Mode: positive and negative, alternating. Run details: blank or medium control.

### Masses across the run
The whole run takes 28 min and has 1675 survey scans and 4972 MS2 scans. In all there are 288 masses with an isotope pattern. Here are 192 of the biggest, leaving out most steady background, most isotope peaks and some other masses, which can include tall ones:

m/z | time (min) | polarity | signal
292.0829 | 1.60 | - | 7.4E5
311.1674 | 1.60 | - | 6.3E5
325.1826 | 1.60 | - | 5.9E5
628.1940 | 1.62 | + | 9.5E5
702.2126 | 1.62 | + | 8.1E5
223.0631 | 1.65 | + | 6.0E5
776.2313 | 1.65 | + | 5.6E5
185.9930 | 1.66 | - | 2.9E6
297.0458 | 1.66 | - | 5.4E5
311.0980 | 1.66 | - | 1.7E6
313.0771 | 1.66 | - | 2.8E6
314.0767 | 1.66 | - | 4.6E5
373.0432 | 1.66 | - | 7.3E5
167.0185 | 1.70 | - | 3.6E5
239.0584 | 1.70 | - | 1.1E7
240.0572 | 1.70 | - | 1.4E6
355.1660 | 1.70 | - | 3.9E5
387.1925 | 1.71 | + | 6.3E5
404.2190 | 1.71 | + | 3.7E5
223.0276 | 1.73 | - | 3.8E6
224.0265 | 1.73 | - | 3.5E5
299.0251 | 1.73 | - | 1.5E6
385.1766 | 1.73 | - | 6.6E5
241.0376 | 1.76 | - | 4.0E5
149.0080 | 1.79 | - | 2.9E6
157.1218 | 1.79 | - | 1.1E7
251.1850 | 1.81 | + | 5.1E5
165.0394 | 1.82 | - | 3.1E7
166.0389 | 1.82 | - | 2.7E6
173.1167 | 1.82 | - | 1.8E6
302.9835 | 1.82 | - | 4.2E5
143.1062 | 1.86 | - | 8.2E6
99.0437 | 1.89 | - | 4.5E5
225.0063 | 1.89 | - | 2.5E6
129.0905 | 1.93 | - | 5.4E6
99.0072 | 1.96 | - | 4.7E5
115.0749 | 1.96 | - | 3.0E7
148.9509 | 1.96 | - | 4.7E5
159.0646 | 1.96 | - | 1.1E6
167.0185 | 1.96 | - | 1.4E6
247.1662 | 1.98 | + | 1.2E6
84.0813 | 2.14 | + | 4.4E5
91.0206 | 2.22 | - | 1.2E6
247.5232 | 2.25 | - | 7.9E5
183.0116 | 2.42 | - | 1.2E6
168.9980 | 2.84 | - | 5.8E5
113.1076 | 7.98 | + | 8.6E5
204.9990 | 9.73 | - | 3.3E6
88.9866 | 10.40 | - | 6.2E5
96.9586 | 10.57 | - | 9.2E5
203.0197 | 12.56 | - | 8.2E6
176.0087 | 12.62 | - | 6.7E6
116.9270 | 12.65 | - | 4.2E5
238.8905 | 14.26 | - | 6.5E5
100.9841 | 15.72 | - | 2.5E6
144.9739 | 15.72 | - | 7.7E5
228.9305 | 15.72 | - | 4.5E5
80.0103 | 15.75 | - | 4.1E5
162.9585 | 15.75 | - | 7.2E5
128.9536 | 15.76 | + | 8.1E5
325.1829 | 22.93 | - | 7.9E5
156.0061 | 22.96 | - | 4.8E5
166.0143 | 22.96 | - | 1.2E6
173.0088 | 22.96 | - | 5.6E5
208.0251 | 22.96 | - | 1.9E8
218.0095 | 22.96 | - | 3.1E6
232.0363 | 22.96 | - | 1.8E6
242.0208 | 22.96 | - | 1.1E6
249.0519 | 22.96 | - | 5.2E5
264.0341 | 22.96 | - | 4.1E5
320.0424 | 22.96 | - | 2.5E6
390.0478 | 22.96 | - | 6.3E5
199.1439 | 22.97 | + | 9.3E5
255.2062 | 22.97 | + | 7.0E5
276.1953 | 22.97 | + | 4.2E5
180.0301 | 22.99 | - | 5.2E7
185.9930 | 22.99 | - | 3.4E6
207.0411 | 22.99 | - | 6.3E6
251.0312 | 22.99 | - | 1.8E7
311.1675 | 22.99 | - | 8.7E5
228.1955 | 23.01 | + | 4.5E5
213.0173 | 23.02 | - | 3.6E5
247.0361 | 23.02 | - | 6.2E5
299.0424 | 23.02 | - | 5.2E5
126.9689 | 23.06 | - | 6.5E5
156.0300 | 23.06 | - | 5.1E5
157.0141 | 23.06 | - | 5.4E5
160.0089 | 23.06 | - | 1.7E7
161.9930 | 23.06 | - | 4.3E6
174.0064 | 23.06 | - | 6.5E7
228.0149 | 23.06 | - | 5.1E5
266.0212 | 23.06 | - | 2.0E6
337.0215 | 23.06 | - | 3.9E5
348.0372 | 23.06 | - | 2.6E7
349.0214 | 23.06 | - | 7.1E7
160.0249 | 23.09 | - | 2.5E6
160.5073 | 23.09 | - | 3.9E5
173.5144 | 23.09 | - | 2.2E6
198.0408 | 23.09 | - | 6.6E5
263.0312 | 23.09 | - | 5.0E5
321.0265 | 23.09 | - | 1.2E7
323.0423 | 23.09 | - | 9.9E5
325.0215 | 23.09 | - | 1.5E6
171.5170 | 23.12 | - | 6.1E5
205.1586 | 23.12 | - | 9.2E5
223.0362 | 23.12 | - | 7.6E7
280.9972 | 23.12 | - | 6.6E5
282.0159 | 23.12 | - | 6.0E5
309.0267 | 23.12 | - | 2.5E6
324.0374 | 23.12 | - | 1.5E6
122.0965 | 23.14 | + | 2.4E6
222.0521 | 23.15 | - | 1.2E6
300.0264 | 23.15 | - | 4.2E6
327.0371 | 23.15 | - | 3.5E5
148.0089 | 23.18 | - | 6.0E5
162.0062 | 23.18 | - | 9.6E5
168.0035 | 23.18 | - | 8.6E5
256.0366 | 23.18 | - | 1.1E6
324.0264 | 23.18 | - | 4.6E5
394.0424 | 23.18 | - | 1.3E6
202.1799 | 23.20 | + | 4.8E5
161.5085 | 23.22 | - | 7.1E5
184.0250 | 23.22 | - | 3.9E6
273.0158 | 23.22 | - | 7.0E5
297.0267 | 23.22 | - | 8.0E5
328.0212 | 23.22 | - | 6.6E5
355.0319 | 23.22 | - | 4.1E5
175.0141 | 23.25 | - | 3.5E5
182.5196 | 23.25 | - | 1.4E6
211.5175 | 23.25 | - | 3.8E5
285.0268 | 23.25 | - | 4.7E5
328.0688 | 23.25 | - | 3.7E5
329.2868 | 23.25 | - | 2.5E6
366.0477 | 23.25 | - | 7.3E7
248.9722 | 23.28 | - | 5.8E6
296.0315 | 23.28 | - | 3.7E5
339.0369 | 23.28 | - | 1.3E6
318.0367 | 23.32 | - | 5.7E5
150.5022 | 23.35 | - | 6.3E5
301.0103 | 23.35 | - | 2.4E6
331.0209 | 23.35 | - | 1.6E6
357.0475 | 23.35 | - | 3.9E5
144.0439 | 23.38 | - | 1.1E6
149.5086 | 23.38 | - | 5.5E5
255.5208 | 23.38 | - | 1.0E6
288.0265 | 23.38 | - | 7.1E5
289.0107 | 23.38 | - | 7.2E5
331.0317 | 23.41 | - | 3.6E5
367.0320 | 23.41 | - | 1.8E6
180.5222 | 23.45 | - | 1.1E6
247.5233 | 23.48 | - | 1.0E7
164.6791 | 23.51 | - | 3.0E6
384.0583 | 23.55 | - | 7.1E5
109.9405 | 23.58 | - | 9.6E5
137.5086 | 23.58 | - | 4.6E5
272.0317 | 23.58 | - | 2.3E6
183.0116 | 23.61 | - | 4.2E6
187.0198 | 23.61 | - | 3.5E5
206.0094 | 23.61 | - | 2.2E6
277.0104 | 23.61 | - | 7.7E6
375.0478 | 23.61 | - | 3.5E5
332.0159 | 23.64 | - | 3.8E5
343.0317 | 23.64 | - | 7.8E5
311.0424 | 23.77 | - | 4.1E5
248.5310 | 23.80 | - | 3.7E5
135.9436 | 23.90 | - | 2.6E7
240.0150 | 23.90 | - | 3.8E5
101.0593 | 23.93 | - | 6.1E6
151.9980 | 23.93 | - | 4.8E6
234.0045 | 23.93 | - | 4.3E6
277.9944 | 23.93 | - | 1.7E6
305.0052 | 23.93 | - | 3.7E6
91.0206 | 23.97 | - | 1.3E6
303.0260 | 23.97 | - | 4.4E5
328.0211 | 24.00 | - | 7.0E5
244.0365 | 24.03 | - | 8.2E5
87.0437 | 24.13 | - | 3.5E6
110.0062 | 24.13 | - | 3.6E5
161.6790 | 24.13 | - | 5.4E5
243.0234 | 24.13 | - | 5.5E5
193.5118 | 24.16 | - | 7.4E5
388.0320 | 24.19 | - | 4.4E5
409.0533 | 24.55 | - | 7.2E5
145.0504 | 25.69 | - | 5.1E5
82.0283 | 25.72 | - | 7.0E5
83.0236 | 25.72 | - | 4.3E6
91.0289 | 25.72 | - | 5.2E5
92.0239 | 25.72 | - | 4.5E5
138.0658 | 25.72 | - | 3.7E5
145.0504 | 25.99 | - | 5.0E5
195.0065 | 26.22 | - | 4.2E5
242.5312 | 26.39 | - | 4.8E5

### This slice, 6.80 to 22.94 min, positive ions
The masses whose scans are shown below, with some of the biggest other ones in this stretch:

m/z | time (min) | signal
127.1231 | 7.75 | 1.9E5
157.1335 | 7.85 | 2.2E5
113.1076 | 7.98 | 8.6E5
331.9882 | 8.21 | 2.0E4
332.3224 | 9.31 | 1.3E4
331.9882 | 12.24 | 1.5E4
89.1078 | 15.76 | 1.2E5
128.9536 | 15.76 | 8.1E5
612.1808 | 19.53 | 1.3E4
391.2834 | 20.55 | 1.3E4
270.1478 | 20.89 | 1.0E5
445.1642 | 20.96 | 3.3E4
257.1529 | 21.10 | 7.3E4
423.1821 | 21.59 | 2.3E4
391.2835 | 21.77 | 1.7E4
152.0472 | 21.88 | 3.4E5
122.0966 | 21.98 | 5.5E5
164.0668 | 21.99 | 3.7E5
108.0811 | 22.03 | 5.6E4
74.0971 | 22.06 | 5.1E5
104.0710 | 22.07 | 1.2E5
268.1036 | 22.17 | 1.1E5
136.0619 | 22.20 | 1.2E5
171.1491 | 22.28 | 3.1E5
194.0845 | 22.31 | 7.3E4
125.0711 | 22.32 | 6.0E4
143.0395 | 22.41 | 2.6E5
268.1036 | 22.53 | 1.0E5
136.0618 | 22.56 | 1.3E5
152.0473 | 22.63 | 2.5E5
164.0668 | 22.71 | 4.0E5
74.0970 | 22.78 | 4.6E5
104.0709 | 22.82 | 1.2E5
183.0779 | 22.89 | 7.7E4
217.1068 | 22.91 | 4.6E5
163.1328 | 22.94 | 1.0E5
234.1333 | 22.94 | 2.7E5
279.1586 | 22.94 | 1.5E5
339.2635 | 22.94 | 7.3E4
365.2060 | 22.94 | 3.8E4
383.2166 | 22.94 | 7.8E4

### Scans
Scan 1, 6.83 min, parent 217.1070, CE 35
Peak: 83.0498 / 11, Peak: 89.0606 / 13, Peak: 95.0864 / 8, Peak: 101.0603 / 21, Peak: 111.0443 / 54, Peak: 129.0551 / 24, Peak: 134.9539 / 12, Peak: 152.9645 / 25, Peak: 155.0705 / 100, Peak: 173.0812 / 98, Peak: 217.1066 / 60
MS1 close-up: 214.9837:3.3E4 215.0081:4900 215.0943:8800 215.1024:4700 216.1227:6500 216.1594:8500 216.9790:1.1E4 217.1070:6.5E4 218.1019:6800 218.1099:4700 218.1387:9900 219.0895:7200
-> [M+H]+ of C10H16O5; best candidate, uncertain: Lactone G (AA-DEG), O=C1CCCCC(=O)OCCOCCO1. Estimated probability 0.61.
Annotated peaks: 217.1066 C10H17O5+ precursor; 173.0812 C8H13O4+ loss of C2H4O; 155.0705 C8H11O3+ loss of C2H6O2; 129.0551 C6H9O3+ loss of C4H8O2; 111.0443 C6H7O2+; 101.0603 C5H9O2+; 95.0864 C7H11+; 89.0606 C4H9O2+; 83.0498 C5H7O+
Possible structures for C10H16O5 [M+H]+ (probability): Lactone G (AA-DEG), O=C1CCCCC(=O)OCCOCCO1, p=0.61; not listed, p=0.39

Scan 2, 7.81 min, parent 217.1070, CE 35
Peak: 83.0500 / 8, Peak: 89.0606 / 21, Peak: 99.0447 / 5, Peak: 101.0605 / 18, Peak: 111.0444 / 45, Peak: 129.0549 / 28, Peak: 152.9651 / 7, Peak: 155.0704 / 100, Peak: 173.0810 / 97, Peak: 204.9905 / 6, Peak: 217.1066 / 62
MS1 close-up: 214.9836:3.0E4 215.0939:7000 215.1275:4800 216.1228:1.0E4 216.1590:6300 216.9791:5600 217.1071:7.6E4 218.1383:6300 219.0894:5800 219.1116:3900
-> [M+H]+ of C10H16O5; best candidate, uncertain: Lactone G (AA-DEG), O=C1CCCCC(=O)OCCOCCO1. Estimated probability 0.61.
Annotated peaks: 217.1066 C10H17O5+ precursor; 173.0810 C8H13O4+ loss of C2H4O; 155.0704 C8H11O3+ loss of C2H6O2; 129.0549 C6H9O3+ loss of C4H8O2; 111.0444 C6H7O2+; 101.0605 C5H9O2+; 99.0447 C5H7O2+; 89.0606 C4H9O2+; 83.0500 C5H7O+
Possible structures for C10H16O5 [M+H]+ (probability): Lactone G (AA-DEG), O=C1CCCCC(=O)OCCOCCO1, p=0.61; not listed, p=0.39

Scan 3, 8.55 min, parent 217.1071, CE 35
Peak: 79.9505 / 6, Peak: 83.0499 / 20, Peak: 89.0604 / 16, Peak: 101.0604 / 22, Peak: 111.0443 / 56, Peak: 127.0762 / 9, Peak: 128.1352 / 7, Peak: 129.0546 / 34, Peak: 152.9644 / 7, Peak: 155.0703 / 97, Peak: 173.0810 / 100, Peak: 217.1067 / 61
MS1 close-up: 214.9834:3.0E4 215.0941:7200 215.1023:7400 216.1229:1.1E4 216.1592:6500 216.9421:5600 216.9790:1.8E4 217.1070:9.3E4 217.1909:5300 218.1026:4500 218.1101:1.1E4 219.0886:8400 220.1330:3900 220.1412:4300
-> [M+H]+ of C10H16O5; best candidate, uncertain: Lactone G (AA-DEG), O=C1CCCCC(=O)OCCOCCO1. Estimated probability 0.61.
Annotated peaks: 217.1067 C10H17O5+ precursor; 173.0810 C8H13O4+ loss of C2H4O; 155.0703 C8H11O3+ loss of C2H6O2; 129.0546 C6H9O3+ loss of C4H8O2; 127.0762 C7H11O2+ loss of C3H6O3; 111.0443 C6H7O2+; 101.0604 C5H9O2+; 89.0604 C4H9O2+; 83.0499 C5H7O+
Possible structures for C10H16O5 [M+H]+ (probability): Lactone G (AA-DEG), O=C1CCCCC(=O)OCCOCCO1, p=0.61; not listed, p=0.39

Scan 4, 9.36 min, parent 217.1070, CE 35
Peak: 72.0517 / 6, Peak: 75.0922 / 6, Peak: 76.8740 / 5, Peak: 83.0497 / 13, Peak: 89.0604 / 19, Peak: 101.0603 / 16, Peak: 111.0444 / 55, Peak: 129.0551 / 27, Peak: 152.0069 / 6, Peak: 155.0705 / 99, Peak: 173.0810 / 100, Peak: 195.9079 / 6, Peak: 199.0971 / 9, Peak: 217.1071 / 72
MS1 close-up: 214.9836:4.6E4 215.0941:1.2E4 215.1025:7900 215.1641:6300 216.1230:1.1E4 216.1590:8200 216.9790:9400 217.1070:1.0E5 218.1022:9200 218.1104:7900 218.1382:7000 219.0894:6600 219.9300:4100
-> [M+H]+ of C10H16O5; best candidate, uncertain: Lactone G (AA-DEG), O=C1CCCCC(=O)OCCOCCO1. Estimated probability 0.61.
Annotated peaks: 217.1071 C10H17O5+ precursor; 199.0971 C10H15O4+ loss of H2O; 173.0810 C8H13O4+ loss of C2H4O; 155.0705 C8H11O3+ loss of C2H6O2; 129.0551 C6H9O3+ loss of C4H8O2; 111.0444 C6H7O2+; 101.0603 C5H9O2+; 89.0604 C4H9O2+; 83.0497 C5H7O+
Possible structures for C10H16O5 [M+H]+ (probability): Lactone G (AA-DEG), O=C1CCCCC(=O)OCCOCCO1, p=0.61; not listed, p=0.39

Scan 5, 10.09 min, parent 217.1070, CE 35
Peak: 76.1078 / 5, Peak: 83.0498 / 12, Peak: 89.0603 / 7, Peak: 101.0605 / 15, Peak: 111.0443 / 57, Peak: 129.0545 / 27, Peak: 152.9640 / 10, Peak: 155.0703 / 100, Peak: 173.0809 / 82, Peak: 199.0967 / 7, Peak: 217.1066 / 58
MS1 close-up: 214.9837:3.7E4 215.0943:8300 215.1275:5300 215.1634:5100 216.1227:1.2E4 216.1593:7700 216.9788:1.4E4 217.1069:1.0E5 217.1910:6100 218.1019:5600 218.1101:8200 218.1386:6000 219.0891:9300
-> [M+H]+ of C10H16O5; best candidate, uncertain: Lactone G (AA-DEG), O=C1CCCCC(=O)OCCOCCO1. Estimated probability 0.62.
Annotated peaks: 217.1066 C10H17O5+ precursor; 199.0967 C10H15O4+ loss of H2O; 173.0809 C8H13O4+ loss of C2H4O; 155.0703 C8H11O3+ loss of C2H6O2; 129.0545 C6H9O3+ loss of C4H8O2; 111.0443 C6H7O2+; 101.0605 C5H9O2+; 89.0603 C4H9O2+; 83.0498 C5H7O+
Possible structures for C10H16O5 [M+H]+ (probability): Lactone G (AA-DEG), O=C1CCCCC(=O)OCCOCCO1, p=0.62; not listed, p=0.38

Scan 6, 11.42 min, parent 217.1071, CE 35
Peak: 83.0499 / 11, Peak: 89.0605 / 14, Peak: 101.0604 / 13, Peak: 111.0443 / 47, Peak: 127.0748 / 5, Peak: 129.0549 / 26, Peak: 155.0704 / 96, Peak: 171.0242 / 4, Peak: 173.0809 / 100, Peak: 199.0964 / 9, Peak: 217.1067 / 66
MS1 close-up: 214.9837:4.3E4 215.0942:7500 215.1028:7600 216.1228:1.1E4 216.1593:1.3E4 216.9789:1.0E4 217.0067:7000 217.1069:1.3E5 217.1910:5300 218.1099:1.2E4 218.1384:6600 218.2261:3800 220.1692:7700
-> [M+H]+ of C10H16O5; best candidate, uncertain: Lactone G (AA-DEG), O=C1CCCCC(=O)OCCOCCO1. Estimated probability 0.62.
Annotated peaks: 217.1067 C10H17O5+ precursor; 199.0964 C10H15O4+ loss of H2O; 173.0809 C8H13O4+ loss of C2H4O; 155.0704 C8H11O3+ loss of C2H6O2; 129.0549 C6H9O3+ loss of C4H8O2; 111.0443 C6H7O2+; 101.0604 C5H9O2+; 89.0605 C4H9O2+; 83.0499 C5H7O+
Possible structures for C10H16O5 [M+H]+ (probability): Lactone G (AA-DEG), O=C1CCCCC(=O)OCCOCCO1, p=0.62; not listed, p=0.38

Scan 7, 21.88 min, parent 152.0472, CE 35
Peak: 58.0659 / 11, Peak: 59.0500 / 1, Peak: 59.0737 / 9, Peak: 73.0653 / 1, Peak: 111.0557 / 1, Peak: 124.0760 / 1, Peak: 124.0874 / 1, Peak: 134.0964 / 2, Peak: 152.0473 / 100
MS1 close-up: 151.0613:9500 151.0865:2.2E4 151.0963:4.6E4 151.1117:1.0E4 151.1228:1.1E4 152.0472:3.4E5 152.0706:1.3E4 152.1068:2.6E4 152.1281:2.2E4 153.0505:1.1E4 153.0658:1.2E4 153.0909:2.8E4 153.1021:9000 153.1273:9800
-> [M+K]+ of C6H11NO; best candidate, uncertain: Caprolactam, OC1=NCCCCC1. This ion alone may not settle the call. Estimated probability 0.51.
Annotated peaks: 152.0473 C6H11KNO+ precursor; 73.0653 C4H9O+ loss of C2H2KN; 59.0500 C3H7O+ loss of C3H4KN; 58.0659 C3H8N+ loss of C3H3KO

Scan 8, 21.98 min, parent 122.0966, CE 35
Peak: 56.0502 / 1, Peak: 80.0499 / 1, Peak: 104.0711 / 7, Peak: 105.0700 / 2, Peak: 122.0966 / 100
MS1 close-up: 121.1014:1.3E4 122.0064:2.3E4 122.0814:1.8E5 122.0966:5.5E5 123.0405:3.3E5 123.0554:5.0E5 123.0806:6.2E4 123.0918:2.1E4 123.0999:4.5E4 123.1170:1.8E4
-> Ion formula C8H12N+; adduct and structure open.

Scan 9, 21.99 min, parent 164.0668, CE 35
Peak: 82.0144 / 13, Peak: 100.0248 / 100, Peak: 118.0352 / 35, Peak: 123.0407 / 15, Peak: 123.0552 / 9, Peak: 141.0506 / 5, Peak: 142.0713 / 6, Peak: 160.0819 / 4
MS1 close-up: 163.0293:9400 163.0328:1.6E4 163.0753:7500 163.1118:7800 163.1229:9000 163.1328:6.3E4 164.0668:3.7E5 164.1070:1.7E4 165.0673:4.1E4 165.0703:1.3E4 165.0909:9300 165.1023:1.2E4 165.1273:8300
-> Probably not a sample metabolite as such: magnesium adduct ion, MgC6H10N3O+. Estimated probability 0.56.

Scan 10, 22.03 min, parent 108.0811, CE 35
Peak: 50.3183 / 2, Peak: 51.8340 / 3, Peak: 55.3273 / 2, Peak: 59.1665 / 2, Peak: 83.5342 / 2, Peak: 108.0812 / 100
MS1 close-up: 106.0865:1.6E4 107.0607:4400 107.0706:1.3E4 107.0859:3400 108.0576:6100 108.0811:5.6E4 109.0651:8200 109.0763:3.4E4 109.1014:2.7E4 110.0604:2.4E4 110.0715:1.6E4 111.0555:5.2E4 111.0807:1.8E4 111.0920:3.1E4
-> Ion formula probably C7H10N+. This ion alone may not settle the call.

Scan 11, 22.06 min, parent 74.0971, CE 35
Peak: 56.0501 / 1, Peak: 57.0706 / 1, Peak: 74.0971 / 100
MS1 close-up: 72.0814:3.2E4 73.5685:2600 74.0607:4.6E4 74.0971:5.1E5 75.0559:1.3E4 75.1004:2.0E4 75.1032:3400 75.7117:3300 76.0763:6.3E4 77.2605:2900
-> Ion formula probably C4H12N+. Estimated probability 0.86. Class: Organonitrogen compounds.
Annotated peaks: 74.0971 C4H12N+ precursor; 57.0706 C4H9+ loss of NH3

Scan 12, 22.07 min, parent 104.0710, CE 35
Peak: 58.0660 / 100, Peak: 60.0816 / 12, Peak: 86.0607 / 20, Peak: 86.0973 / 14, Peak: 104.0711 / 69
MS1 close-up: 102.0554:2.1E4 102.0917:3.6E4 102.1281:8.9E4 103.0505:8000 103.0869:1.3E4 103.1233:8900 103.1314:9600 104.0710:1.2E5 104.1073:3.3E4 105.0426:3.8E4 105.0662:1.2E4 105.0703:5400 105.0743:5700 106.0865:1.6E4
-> Ion C4H10NO2+, likely [M+H]+ of C4H9NO2; structure open. Estimated probability 0.84.
Annotated peaks: 104.0711 C4H10NO2+ precursor; 86.0607 C4H8NO+ loss of H2O; 60.0816 C3H10N+ loss of CO2; 58.0660 C3H8N+ loss of CH2O2

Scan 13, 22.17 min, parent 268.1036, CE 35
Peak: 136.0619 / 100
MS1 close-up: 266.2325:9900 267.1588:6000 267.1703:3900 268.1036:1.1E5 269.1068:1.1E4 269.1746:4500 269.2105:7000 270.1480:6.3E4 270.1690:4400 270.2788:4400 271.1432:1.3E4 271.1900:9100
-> Ion formula C10H14N5O4+; adduct and structure open. This scan alone may not settle the call. Estimated probability 0.90.
Possible structures for C10H13N5O4 [M+H]+ (probability): Adenosine, Nc1ncnc2c1ncn2C1OC(CO)C(O)C1O, p=0.22; not listed, p=0.78

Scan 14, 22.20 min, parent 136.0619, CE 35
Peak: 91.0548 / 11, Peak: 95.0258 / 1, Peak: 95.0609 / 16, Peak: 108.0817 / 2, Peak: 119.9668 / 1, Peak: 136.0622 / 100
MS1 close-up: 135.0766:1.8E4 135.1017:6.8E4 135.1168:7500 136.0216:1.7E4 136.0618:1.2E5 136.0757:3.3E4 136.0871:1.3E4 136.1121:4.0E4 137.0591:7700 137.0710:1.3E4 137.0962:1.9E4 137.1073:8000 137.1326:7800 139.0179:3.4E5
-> By mass alone: 95.0609 C5H7N2+, 91.0548 C7H7+. Commonly read as 91.0548 (benzyl or tropylium), though other structures fit.

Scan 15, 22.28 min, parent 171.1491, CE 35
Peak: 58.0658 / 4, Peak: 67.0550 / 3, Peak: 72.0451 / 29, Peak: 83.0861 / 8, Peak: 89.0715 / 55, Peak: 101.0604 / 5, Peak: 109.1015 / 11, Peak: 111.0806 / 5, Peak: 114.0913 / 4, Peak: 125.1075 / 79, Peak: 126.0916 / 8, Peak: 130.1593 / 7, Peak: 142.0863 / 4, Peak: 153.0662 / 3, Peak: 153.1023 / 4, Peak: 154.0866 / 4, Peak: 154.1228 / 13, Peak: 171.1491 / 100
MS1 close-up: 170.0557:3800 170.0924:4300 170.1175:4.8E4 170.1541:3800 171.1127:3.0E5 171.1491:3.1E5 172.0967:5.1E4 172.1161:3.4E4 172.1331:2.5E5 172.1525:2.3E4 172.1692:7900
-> Ion C9H19N2O+, likely [M+H]+ of C9H18N2O; structure open. Estimated probability 0.86. The spectrum may be mixed.
Annotated peaks: 171.1491 C9H19N2O+ precursor; 154.1228 C9H16NO+ loss of NH3; 126.0916 C7H12NO+ loss of C2H7N; 125.1075 C7H13N2+ loss of C2H6O; 114.0913 C6H12NO+ loss of C3H7N; 111.0806 C7H11O+ loss of C2H8N2; 109.1015 C8H13+ loss of CH6N2O; 89.0715 C3H9N2O+ loss of C6H10; 83.0861 C6H11+ loss of C3H8N2O; 72.0451 C3H6NO+ loss of C6H13N; 58.0658 C3H8N+

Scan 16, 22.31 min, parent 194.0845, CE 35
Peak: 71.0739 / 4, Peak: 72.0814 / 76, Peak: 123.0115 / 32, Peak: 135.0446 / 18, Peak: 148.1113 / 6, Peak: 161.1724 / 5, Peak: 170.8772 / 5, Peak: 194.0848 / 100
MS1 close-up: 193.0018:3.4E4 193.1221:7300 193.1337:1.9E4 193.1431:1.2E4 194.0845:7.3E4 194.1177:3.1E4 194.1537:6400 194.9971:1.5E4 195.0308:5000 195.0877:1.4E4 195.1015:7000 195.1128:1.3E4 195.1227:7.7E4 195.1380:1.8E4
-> Ion C7H16NO3S+, likely [M+H-H2O]+ of C7H17NO4S; structure open. This scan alone may not settle the call. Estimated probability 0.71.
Annotated peaks: 194.0848 C7H16NO3S+ precursor; 123.0115 C3H7O3S+ loss of C4H9N; 72.0814 C4H10N+
Possible structures for C7H17NO4S [M+H-H2O]+ (probability): 3-[2-hydroxypropyl(methyl)amino]propane-1-sulfonic acid, CC(O)CN(C)CCCS(=O)(=O)O, p=0.32; not listed, p=0.68

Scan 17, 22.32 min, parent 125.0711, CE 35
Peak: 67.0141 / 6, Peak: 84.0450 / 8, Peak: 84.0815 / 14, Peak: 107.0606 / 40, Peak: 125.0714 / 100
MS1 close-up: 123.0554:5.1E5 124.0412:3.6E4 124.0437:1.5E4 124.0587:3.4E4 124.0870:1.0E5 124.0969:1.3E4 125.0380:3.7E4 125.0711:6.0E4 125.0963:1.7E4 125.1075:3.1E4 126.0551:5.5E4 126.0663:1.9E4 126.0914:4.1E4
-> Ion C6H9N2O+, likely [M+H]+ of C6H8N2O; structure open. Estimated probability 0.89. The spectrum may be mixed.
Annotated peaks: 125.0714 C6H9N2O+ precursor; 107.0606 C6H7N2+ loss of H2O; 84.0450 C4H6NO+ loss of C2H3N

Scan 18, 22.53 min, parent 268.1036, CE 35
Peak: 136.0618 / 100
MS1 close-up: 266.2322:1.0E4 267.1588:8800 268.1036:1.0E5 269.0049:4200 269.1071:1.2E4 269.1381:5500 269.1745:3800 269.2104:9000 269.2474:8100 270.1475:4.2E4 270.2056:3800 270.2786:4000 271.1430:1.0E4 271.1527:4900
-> Ion formula probably C10H14N5O4+. This scan alone may not settle the call. Estimated probability 0.87.
Possible structures for C10H13N5O4 [M+H]+ (probability): Adenosine, Nc1ncnc2c1ncn2C1OC(CO)C(O)C1O, p=0.12; 2-(hydroxymethyl)-5-(2-imino-1H-purin-9-yl)oxolane-3,4-diol, N=c1nc2c(c[nH]1)ncn2C1OC(CO)C(O)C1O, p=0.03; not listed, p=0.85

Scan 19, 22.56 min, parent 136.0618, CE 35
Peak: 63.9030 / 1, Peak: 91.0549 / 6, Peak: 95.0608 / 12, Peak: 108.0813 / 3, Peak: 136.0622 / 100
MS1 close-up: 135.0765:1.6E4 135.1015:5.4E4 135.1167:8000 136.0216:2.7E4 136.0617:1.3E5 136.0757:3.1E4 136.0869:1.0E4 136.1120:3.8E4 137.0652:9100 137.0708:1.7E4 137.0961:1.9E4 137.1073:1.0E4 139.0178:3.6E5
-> Ion formula probably C5H6N5+.

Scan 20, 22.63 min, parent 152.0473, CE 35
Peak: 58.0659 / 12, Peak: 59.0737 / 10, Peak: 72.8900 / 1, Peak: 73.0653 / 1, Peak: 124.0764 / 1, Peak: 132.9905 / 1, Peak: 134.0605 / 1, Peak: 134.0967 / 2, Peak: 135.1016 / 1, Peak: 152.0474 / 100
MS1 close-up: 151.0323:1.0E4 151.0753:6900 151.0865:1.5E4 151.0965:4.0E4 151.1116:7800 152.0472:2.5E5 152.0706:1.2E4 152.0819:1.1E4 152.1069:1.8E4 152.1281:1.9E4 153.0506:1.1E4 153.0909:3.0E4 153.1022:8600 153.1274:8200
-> [M+K]+ of C6H11NO; best candidate, uncertain: Caprolactam, OC1=NCCCCC1. This ion alone may not settle the call. Estimated probability 0.60.
Annotated peaks: 152.0474 C6H11KNO+ precursor; 73.0653 C4H9O+ loss of C2H2KN; 58.0659 C3H8N+ loss of C3H3KO

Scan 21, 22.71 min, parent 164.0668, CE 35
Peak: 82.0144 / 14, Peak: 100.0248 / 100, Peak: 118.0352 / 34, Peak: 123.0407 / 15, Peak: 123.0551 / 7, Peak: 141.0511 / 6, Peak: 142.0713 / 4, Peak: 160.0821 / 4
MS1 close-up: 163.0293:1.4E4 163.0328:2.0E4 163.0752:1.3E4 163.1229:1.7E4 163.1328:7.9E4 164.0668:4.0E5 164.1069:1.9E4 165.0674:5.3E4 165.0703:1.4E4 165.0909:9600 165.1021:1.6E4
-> Probably not a sample metabolite as such: magnesium adduct ion, MgC6H10N3O+. Estimated probability 0.56.

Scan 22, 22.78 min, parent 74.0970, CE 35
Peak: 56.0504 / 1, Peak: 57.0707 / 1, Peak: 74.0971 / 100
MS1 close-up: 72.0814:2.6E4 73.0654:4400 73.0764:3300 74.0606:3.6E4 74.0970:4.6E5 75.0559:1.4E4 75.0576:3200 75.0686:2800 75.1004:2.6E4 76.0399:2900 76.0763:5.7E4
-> Ion formula probably C4H12N+. Estimated probability 0.86. Class: Organonitrogen compounds.
Annotated peaks: 74.0971 C4H12N+ precursor; 57.0707 C4H9+ loss of NH3

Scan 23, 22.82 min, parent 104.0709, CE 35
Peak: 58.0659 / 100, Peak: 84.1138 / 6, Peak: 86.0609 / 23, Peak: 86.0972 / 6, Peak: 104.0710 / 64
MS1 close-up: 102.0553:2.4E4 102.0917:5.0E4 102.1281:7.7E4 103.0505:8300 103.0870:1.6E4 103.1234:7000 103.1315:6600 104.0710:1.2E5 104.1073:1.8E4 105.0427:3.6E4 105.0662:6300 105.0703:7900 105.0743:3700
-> Ion C4H10NO2+, likely [M+H]+ of C4H9NO2; structure open. Estimated probability 0.83. Class: Carboxylic acids and derivatives.
Annotated peaks: 104.0710 C4H10NO2+ precursor; 86.0609 C4H8NO+ loss of H2O; 58.0659 C3H8N+ loss of CH2O2
Possible structures for C4H9NO2 [M+H]+ (probability): 3-amino-1-hydroxybutan-2-one, CC(N)C(=O)CO, p=0.09; 1-hydroxy-1-(methylamino)propan-2-one, CNC(O)C(C)=O, p=0.03; not listed, p=0.88

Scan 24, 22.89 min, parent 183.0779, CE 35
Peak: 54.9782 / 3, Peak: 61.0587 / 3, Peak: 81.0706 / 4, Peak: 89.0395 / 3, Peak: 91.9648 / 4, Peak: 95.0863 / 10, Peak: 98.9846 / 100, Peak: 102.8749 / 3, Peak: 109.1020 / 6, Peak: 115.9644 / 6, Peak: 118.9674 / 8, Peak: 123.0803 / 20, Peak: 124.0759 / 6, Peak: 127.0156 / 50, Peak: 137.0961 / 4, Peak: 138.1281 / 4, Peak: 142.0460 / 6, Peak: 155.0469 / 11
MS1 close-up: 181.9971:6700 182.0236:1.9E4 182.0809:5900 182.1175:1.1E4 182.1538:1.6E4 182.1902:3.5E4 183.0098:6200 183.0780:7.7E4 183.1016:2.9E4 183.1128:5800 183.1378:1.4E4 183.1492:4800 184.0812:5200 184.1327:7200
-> Ion formula probably C6H16O4P+. The call may need more than this one scan. Estimated probability 0.80.
Annotated peaks: 155.0469 C4H12O4P+ loss of C2H4; 127.0156 C2H8O4P+ loss of C4H8; 98.9846 H4O4P+ loss of C6H12; 81.0706 C6H9+
Possible structures for C6H15O4P [M+H]+ (probability): Triethyl phosphate, CCOP(=O)(OCC)OCC, p=0.54; not listed, p=0.46

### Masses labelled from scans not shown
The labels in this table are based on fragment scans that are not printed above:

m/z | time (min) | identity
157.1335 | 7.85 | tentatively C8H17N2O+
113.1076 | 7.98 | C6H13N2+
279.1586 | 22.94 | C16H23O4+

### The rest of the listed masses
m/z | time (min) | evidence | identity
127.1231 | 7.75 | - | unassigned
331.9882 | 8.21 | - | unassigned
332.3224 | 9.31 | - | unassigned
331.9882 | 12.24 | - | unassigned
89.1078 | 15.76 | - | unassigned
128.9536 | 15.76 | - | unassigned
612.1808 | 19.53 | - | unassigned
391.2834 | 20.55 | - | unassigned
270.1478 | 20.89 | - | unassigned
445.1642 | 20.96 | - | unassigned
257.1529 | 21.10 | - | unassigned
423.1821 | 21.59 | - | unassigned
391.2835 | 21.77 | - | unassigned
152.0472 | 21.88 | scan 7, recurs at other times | tentatively Caprolactam, C6H11NO [M+K]+, usually a lab contaminant (perhaps background, or a peak's tail)
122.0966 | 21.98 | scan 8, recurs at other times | probably C8H12N+ (perhaps background, or a peak's tail)
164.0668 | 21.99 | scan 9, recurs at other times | probably a magnesium adduct ion (perhaps background, or a peak's tail)
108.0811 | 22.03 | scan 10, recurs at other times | tentatively C7H10N+ (perhaps background, or a peak's tail)
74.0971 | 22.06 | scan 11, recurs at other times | tentatively C4H12N+ (perhaps background, or a peak's tail)
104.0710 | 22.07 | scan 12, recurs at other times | probably C4H9NO2 [M+H]+ (perhaps background, or a peak's tail)
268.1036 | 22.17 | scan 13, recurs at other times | probably C10H14N5O4+ (perhaps background, or a peak's tail)
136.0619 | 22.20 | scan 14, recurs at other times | unassigned (perhaps background, or a peak's tail)
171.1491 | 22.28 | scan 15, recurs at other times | probably C9H18N2O [M+H]+ (the spectrum may be mixed) (perhaps background, or a peak's tail)
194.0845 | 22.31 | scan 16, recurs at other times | probably C7H17NO4S [M+H-H2O]+ (perhaps background, or a peak's tail)
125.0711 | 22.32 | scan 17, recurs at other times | probably C6H8N2O [M+H]+ (the spectrum may be mixed) (perhaps background, or a peak's tail)
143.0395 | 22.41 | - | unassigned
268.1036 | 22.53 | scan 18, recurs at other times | tentatively C10H14N5O4+ (perhaps background, or a peak's tail)
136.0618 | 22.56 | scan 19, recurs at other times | tentatively C5H6N5+ (perhaps background, or a peak's tail)
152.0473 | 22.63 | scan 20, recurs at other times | tentatively Caprolactam, C6H11NO [M+K]+, usually a lab contaminant (perhaps background, or a peak's tail)
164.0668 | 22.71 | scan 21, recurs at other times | probably a magnesium adduct ion (perhaps background, or a peak's tail)
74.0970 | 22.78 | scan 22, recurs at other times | tentatively C4H12N+ (perhaps background, or a peak's tail)
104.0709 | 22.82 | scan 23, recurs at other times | probably C4H9NO2 [M+H]+ (perhaps background, or a peak's tail)
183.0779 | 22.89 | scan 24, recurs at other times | tentatively C6H16O4P+ (perhaps background, or a peak's tail)
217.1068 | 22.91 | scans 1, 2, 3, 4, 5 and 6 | tentatively Lactone G (AA-DEG), C10H16O5 [M+H]+, usually a lab contaminant
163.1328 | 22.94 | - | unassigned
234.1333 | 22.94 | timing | probably [M+NH4]+ of the molecule that gives 217.1068 (tentatively Lactone G (AA-DEG)), usually a lab contaminant
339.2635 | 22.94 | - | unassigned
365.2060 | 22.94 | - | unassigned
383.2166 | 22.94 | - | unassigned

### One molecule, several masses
- At 22.91 min, 2 masses probably come from one molecule, tentatively Lactone G (AA-DEG) (C10H16O5), usually a lab contaminant: 217.1068 [M+H]+ and 234.1333 [M+NH4]+.